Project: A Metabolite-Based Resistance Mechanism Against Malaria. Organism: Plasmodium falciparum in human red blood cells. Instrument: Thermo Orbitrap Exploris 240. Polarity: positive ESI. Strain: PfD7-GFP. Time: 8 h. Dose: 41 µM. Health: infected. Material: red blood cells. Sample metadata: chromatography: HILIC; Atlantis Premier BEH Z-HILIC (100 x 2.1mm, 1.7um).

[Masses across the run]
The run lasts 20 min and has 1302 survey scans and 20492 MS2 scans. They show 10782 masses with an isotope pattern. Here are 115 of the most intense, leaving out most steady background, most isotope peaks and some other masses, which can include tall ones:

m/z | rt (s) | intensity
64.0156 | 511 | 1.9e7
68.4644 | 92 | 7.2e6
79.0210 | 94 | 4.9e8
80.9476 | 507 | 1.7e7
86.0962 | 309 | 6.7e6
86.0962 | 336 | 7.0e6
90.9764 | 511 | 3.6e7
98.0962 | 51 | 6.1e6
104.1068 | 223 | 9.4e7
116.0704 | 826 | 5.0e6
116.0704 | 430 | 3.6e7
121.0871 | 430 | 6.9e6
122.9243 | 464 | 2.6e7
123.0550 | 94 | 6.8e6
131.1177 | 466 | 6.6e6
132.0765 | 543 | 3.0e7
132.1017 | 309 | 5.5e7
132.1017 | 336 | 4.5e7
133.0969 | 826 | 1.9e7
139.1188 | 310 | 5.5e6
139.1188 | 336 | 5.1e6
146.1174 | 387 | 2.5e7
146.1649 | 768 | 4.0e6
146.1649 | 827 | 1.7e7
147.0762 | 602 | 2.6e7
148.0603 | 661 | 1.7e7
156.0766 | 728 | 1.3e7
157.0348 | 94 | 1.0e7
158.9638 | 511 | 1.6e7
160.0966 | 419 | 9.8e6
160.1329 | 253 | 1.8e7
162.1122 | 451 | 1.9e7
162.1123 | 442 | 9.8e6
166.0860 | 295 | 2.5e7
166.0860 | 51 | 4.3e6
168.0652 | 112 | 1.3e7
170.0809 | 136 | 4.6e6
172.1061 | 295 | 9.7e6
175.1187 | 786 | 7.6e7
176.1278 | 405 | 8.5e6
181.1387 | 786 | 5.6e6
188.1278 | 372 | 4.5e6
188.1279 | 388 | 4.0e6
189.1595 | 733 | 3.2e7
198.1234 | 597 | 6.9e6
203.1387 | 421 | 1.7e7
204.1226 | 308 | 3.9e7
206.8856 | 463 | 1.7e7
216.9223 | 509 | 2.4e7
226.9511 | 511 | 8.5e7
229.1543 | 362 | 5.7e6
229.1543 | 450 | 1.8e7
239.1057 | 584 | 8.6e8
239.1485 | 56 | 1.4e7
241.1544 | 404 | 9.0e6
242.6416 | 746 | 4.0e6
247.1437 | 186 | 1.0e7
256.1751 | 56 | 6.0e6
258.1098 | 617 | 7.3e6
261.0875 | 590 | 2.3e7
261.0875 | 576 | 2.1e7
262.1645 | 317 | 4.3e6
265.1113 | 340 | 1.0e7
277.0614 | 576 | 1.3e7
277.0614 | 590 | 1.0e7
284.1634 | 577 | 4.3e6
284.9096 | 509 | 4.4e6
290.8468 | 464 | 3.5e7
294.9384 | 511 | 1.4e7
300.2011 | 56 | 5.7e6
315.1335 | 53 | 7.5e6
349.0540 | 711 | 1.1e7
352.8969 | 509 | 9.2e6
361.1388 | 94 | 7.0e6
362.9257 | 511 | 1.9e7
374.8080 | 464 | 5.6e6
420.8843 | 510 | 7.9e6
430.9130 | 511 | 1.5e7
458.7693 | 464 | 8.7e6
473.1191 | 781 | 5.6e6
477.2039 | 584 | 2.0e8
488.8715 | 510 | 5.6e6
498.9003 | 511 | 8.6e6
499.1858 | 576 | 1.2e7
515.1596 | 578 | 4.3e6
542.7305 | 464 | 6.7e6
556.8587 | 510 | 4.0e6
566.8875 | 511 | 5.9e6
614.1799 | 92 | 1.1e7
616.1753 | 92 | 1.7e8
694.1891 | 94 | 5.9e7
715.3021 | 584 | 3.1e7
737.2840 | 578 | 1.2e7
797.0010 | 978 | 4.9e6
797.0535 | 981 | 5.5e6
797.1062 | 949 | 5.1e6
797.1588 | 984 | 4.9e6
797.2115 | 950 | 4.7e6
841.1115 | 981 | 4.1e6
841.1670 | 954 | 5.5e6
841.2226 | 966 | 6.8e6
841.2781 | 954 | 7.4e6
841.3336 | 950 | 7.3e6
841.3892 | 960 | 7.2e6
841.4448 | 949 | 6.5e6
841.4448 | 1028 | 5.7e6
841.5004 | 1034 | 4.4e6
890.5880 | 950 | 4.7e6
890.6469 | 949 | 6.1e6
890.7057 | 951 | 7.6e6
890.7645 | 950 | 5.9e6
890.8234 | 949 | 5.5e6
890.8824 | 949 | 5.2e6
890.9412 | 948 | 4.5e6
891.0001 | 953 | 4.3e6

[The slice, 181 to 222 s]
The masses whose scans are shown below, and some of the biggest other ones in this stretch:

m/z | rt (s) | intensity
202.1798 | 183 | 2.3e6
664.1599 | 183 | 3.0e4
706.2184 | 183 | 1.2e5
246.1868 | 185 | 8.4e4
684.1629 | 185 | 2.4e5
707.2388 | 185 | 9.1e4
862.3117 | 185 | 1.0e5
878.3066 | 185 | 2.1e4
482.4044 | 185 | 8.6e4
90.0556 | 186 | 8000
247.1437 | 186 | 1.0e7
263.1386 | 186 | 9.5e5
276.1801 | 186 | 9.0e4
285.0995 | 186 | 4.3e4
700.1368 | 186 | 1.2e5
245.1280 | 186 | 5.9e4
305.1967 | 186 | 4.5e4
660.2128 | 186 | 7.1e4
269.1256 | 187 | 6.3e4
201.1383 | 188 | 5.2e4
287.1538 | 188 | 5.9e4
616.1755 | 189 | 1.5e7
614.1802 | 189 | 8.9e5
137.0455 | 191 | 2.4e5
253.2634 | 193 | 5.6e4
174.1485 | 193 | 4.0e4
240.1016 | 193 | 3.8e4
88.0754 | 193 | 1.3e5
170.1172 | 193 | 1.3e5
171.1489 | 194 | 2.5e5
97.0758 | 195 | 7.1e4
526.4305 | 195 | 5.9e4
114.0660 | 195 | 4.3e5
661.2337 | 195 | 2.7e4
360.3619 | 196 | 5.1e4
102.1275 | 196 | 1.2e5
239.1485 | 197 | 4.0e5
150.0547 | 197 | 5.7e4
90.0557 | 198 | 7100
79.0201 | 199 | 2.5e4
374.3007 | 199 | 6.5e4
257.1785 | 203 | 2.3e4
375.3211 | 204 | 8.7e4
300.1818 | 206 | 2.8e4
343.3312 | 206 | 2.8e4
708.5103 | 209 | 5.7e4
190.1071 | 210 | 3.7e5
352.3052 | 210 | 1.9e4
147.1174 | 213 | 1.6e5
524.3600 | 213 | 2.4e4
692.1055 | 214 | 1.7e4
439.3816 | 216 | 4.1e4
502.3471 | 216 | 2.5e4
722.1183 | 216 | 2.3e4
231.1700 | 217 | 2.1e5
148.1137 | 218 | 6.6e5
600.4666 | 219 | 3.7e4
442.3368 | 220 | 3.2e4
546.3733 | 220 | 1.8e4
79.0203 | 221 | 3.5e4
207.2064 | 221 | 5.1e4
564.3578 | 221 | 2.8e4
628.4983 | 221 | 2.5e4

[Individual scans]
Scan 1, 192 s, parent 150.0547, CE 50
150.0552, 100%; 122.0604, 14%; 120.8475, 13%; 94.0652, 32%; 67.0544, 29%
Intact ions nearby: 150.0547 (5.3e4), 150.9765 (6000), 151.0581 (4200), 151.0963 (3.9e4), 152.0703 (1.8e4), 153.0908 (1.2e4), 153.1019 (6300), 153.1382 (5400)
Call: Composition C8H8NO2+; not identified further.
Fragment ions: 67.0544: C5H7+ | 94.0652: C6H8N+ | 122.0604: C7H8NO+ | 150.0552: C8H8NO2+ (precursor)

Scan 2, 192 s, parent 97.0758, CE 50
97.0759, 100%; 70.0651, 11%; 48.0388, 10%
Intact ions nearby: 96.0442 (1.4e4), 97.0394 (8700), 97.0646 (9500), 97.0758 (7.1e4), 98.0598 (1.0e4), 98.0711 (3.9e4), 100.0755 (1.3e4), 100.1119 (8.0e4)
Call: Composition C5H9N2+; not identified further. This scan alone may not settle the call.
Fragment ions: 70.0651: C4H8N+ | 97.0759: C5H9N2+ (precursor)

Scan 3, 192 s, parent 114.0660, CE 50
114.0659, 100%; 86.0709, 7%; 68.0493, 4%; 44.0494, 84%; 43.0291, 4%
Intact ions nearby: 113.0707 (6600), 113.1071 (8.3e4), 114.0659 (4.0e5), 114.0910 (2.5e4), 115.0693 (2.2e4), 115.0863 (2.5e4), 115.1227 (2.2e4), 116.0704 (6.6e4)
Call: Likely Creatinine, CN1CC(=O)NC1=N (C4H7N3O, [M+H]+).
Fragment ions: 44.0494: C2H6N+ | 86.0709: C3H8N3+ | 114.0659: C4H8N3O+ (precursor)
Candidates for C4H7N3O [M+H]+, with the chance of each: Creatinine, CN1CC(=O)NC1=N: 0.85 | something else: 0.15

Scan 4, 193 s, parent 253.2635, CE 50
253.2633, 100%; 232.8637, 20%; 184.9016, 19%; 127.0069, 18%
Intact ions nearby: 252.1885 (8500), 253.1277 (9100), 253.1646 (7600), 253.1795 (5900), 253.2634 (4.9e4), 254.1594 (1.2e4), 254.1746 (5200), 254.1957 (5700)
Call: Tentative composition C16H33N2+. This scan alone may not settle the call.

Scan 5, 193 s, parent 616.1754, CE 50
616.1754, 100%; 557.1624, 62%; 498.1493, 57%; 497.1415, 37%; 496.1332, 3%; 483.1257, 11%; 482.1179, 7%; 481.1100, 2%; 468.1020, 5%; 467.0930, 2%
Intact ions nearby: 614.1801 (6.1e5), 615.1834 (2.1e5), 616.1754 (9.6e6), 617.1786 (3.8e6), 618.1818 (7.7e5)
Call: Candidate ion formulas, none certain: C24H36NNaO14P+ 0.30. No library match.

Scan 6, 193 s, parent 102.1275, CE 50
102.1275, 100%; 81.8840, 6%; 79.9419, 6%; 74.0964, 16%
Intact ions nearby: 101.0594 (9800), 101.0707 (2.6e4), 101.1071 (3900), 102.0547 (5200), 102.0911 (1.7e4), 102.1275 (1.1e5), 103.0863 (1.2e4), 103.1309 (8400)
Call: Ion C6H16N+, likely [M+H]+ of C6H15N; structure open. Likely class: Organonitrogen compounds.
Fragment ions: 74.0964: C4H12N+ | 102.1275: C6H16N+ (precursor)
Candidates for C6H15N [M+H]+, with the chance of each: Triethylamine, CCN(CC)CC: 0.49 | hexylamine, CCCCCCN: 0.07 | something else: 0.44

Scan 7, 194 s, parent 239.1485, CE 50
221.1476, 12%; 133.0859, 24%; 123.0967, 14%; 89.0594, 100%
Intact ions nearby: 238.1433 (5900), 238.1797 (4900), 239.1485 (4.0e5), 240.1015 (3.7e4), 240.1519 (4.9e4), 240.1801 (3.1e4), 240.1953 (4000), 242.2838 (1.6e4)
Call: [M+H]+ of C10H22O6; best candidate, uncertain: pentaethylene glycol, OCCOCCOCCOCCOCCO.
Fragment ions: 89.0594: C4H9O2+ | 133.0859: C6H13O3+
Candidates for C10H22O6 [M+H]+, with the chance of each: pentaethylene glycol, OCCOCCOCCOCCOCCO: 0.52 | something else: 0.48

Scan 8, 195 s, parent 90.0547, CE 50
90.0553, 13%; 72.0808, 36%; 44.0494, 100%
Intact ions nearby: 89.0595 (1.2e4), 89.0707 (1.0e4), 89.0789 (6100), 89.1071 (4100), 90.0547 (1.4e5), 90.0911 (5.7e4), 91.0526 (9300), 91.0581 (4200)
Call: [M+H]+ of C3H7NO2; best candidate, uncertain: Alanine, CC(N)C(=O)O. Likely class: Carboxylic acids and derivatives.
Fragment ions: 44.0494: C2H6N+ | 90.0553: C3H8NO2+ (precursor)
Candidates for C3H7NO2 [M+H]+, with the chance of each: Alanine, CC(N)C(=O)O: 0.51 | Sarcosine, CNCC(=O)O: 0.13 | something else: 0.36

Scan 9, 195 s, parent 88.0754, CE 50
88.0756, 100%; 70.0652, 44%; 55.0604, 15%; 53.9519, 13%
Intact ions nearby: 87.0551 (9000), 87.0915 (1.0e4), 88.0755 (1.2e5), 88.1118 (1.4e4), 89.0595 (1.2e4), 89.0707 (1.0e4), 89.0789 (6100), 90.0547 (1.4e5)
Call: Ion C4H10NO+, likely [M+H]+ of C4H9NO; structure open.
Fragment ions: 70.0652: C4H8N+ | 88.0756: C4H10NO+ (precursor)
Candidates for C4H9NO [M+H]+, with the chance of each: 2-(1-Aziridinyl)ethanol, OCCN1CC1: 0.19 | 1-aminocyclobutan-1-ol, NC1(O)CCC1: 0.04 | something else: 0.77

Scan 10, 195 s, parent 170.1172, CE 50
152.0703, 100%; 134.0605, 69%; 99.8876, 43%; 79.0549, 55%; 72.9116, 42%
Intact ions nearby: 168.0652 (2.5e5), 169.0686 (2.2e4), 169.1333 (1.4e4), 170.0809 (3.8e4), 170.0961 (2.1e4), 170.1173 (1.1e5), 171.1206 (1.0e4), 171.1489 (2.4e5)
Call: Tentative composition C9H16NO2+. Much of the strong signal is not assigned to this ion.

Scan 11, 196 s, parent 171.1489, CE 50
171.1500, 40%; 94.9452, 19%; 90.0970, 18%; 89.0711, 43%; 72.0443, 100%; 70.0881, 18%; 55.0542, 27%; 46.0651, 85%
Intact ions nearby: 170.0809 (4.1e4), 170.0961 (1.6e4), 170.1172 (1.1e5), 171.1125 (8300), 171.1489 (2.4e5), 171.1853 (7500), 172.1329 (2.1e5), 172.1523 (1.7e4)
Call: Likely 3-Cyclohexyl-1,1-dimethylurea, CN(C)C(=O)NC1CCCCC1 (C9H18N2O, [M+H]+). Likely class: Organic carbonic acids and derivatives.
Fragment ions: 46.0651: C2H8N+ | 55.0542: C4H7+ | 72.0443: C3H6NO+ | 89.0711: C3H9N2O+ | 171.1500: C9H19N2O+ (precursor)
Candidates for C9H18N2O [M+H]+, with the chance of each: 3-Cyclohexyl-1,1-dimethylurea, CN(C)C(=O)NC1CCCCC1: 0.90 | something else: 0.10

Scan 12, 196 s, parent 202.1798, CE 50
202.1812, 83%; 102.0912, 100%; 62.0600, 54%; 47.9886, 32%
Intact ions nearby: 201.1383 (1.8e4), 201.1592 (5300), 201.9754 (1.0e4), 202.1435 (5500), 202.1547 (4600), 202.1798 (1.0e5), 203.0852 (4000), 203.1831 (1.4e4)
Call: Ion C11H24NO2+, likely [M+H]+ of C11H23NO2; structure open.
Fragment ions: 62.0600: C2H8NO+ | 102.0912: C5H12NO+ | 202.1812: C11H24NO2+ (precursor)
Candidates for C11H23NO2 [M+H]+, with the chance of each: 4-Hydroxy-1-(2-hydroxyethyl)-2,2,6,6-tetramethylpiperidine, CC1(C)CC(O)CC(C)(C)N1CCO: 0.48 | something else: 0.52

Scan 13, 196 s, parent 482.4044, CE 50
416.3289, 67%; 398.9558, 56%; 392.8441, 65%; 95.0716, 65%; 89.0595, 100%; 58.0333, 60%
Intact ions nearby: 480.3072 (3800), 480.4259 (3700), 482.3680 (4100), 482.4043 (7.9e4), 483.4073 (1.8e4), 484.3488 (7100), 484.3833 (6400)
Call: Composition C25H56NO7+; not identified further. This scan alone may not settle the call. Much of the strong signal is not assigned to this ion.

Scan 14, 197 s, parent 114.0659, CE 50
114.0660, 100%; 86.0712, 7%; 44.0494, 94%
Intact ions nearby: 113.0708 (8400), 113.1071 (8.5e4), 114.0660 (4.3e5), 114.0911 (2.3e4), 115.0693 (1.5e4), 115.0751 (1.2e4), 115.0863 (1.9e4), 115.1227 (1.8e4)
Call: Likely Creatinine, CN1CC(=O)NC1=N (C4H7N3O, [M+H]+).
Fragment ions: 44.0494: C2H6N+ | 86.0712: C3H8N3+ | 114.0660: C4H8N3O+ (precursor)
Candidates for C4H7N3O [M+H]+, with the chance of each: Creatinine, CN1CC(=O)NC1=N: 0.85 | something else: 0.15

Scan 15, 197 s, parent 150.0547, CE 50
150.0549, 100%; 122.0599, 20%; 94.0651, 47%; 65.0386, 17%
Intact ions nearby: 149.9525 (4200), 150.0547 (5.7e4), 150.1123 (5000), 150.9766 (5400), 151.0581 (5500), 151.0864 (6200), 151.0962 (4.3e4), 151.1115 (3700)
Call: Composition C8H8NO2+; not identified further.
Fragment ions: 65.0386: C5H5+ | 94.0651: C6H8N+ | 122.0599: C7H8NO+ | 150.0549: C8H8NO2+ (precursor)

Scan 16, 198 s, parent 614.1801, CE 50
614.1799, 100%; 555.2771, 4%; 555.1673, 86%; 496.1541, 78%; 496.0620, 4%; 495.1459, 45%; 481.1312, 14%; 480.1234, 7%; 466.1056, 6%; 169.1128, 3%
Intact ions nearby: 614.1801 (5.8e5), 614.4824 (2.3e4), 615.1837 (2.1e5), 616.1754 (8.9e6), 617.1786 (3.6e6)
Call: Candidate ion formulas, none certain: C37H28NO8+ 0.27. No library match.

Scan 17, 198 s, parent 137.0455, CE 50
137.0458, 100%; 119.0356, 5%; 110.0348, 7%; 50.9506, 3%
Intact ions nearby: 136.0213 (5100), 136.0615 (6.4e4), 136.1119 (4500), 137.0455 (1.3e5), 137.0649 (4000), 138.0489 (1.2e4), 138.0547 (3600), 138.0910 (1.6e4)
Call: [M+H]+ of C5H4N4O; a weak lead is Allopurinol, Oc1ncnc2n[nH]cc12 or something close to it.
Fragment ions: 110.0348: C4H4N3O+ | 119.0356: C5H3N4+ | 137.0458: C5H5N4O+ (precursor)
Candidates for C5H4N4O [M+H]+, with the chance of each: Allopurinol, Oc1ncnc2n[nH]cc12: 0.49 | Hypoxanthine, Oc1ncnc2nc[nH]c12: 0.05 | something else: 0.46

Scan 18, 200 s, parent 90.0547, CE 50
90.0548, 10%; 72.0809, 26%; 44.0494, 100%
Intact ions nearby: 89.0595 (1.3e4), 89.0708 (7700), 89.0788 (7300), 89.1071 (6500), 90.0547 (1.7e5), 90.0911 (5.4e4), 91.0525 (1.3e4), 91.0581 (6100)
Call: [M+H]+ of C3H7NO2; best candidate, uncertain: Alanine, CC(N)C(=O)O. Likely class: Carboxylic acids and derivatives.
Fragment ions: 44.0494: C2H6N+ | 90.0548: C3H8NO2+ (precursor)
Candidates for C3H7NO2 [M+H]+, with the chance of each: Alanine, CC(N)C(=O)O: 0.51 | Sarcosine, CNCC(=O)O: 0.13 | something else: 0.36

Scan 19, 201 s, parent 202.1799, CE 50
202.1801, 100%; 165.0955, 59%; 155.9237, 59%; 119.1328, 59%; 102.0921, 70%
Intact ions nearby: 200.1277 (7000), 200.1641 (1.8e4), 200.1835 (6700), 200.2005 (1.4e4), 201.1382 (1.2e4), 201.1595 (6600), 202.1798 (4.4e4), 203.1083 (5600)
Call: Composition C11H24NO2+; not identified further. This scan alone may not settle the call. Much of the strong signal is not assigned to this ion.

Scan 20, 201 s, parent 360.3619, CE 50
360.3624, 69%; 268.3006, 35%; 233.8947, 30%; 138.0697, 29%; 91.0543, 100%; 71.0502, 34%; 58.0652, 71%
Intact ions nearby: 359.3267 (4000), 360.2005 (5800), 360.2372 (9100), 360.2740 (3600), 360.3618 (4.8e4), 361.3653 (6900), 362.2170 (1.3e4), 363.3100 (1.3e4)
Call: [M]+ of C25H46N; a weak lead is Cetalkonium, CCCCCCCCCCCCCCCC[N+](C)(C)Cc1ccccc1 or something close to it. Likely class: Benzene and substituted derivatives.
Fragment ions: 58.0652: C3H8N+ | 91.0543: C7H7+ | 268.3006: C18H38N+ | 360.3624: C25H46N+ (precursor)

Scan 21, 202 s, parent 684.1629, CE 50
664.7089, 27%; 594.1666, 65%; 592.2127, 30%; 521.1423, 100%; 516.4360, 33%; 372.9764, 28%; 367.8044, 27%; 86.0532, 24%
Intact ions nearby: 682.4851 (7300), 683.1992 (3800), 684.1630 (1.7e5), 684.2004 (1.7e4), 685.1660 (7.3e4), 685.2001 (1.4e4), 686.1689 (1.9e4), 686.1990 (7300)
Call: Likely siloxane background ion. This scan alone may not settle the call.

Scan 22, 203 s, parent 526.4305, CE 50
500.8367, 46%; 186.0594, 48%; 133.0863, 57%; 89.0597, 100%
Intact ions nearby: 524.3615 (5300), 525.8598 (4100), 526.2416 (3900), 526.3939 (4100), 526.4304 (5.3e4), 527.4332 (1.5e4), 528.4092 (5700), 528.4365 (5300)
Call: Tentative composition C27H60NO8+. This scan alone may not settle the call.

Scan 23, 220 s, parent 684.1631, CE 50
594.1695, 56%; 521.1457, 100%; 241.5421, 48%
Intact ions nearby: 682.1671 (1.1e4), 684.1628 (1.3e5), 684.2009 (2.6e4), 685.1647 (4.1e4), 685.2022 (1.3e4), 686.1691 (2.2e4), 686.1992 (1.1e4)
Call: Likely siloxane background ion. This scan alone may not settle the call.

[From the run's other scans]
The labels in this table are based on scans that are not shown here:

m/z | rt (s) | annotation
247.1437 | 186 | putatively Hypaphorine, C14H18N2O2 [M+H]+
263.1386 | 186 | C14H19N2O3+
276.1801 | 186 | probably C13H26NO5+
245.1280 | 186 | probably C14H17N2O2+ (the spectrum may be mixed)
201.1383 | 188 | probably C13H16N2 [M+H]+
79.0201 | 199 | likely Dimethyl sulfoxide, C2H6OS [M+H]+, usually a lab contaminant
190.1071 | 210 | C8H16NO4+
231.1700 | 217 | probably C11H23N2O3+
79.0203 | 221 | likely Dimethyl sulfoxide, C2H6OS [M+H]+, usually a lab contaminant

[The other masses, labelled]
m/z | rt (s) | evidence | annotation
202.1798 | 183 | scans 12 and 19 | probably C11H23NO2 [M+H]+
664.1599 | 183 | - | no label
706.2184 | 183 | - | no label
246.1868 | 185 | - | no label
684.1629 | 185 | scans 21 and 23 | probably a siloxane background ion
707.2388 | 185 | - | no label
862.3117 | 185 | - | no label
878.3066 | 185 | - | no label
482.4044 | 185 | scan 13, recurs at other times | probably C25H56NO7+ (the spectrum may be mixed) (perhaps background, or a peak's tail)
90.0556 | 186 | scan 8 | tentatively Alanine, C3H7NO2 [M+H]+
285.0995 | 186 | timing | probably [M+K]+ of the molecule that gives 247.1437 (putatively Hypaphorine)
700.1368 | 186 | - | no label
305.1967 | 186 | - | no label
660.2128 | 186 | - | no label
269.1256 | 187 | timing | probably [M+Na]+ of the molecule that gives 247.1437 (putatively Hypaphorine)
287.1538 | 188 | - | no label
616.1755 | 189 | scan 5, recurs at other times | no label (perhaps background, or a peak's tail)
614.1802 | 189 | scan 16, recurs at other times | no label (perhaps background, or a peak's tail)
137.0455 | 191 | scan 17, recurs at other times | tentatively Allopurinol or an isomer, C5H4N4O [M+H]+ (perhaps background, or a peak's tail)
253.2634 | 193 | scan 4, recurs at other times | tentatively C16H33N2+ (perhaps background, or a peak's tail)
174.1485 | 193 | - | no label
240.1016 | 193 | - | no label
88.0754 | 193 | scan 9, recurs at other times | probably C4H9NO [M+H]+ (perhaps background, or a peak's tail)
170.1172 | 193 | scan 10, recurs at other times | tentatively C9H16NO2+ (the spectrum may be mixed) (perhaps background, or a peak's tail)
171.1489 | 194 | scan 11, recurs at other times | likely 3-Cyclohexyl-1,1-dimethylurea, C9H18N2O [M+H]+ (perhaps background, or a peak's tail)
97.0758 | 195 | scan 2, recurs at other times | probably C5H9N2+ (perhaps background, or a peak's tail)
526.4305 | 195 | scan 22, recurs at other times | tentatively C27H60NO8+ (perhaps background, or a peak's tail)
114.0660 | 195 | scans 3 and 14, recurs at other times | likely Creatinine, C4H7N3O [M+H]+ (perhaps background, or a peak's tail)
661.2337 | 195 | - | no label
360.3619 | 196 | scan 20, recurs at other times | tentatively Cetalkonium or an isomer, C25H46N [M]+, usually a lab contaminant (perhaps background, or a peak's tail)
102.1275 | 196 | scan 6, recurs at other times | probably C6H15N [M+H]+ (perhaps background, or a peak's tail)
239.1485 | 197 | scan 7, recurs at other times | tentatively pentaethylene glycol, C10H22O6 [M+H]+, usually a lab contaminant (perhaps background, or a peak's tail)
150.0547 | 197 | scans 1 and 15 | C8H8NO2+
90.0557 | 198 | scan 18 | tentatively Alanine, C3H7NO2 [M+H]+
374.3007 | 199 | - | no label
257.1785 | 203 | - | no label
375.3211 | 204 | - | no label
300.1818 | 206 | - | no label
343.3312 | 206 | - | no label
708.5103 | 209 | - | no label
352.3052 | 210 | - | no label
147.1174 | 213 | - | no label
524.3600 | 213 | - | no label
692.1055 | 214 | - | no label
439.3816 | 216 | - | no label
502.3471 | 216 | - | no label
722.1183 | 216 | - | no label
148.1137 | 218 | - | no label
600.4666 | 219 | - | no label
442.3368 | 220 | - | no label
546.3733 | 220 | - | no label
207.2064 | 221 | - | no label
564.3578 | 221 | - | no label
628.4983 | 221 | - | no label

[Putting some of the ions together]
- At 186 s, 3 masses probably come from one molecule, putatively Hypaphorine (C14H18N2O2): 247.1437 [M+H]+, 269.1256 [M+Na]+ and 285.0995 [M+K]+.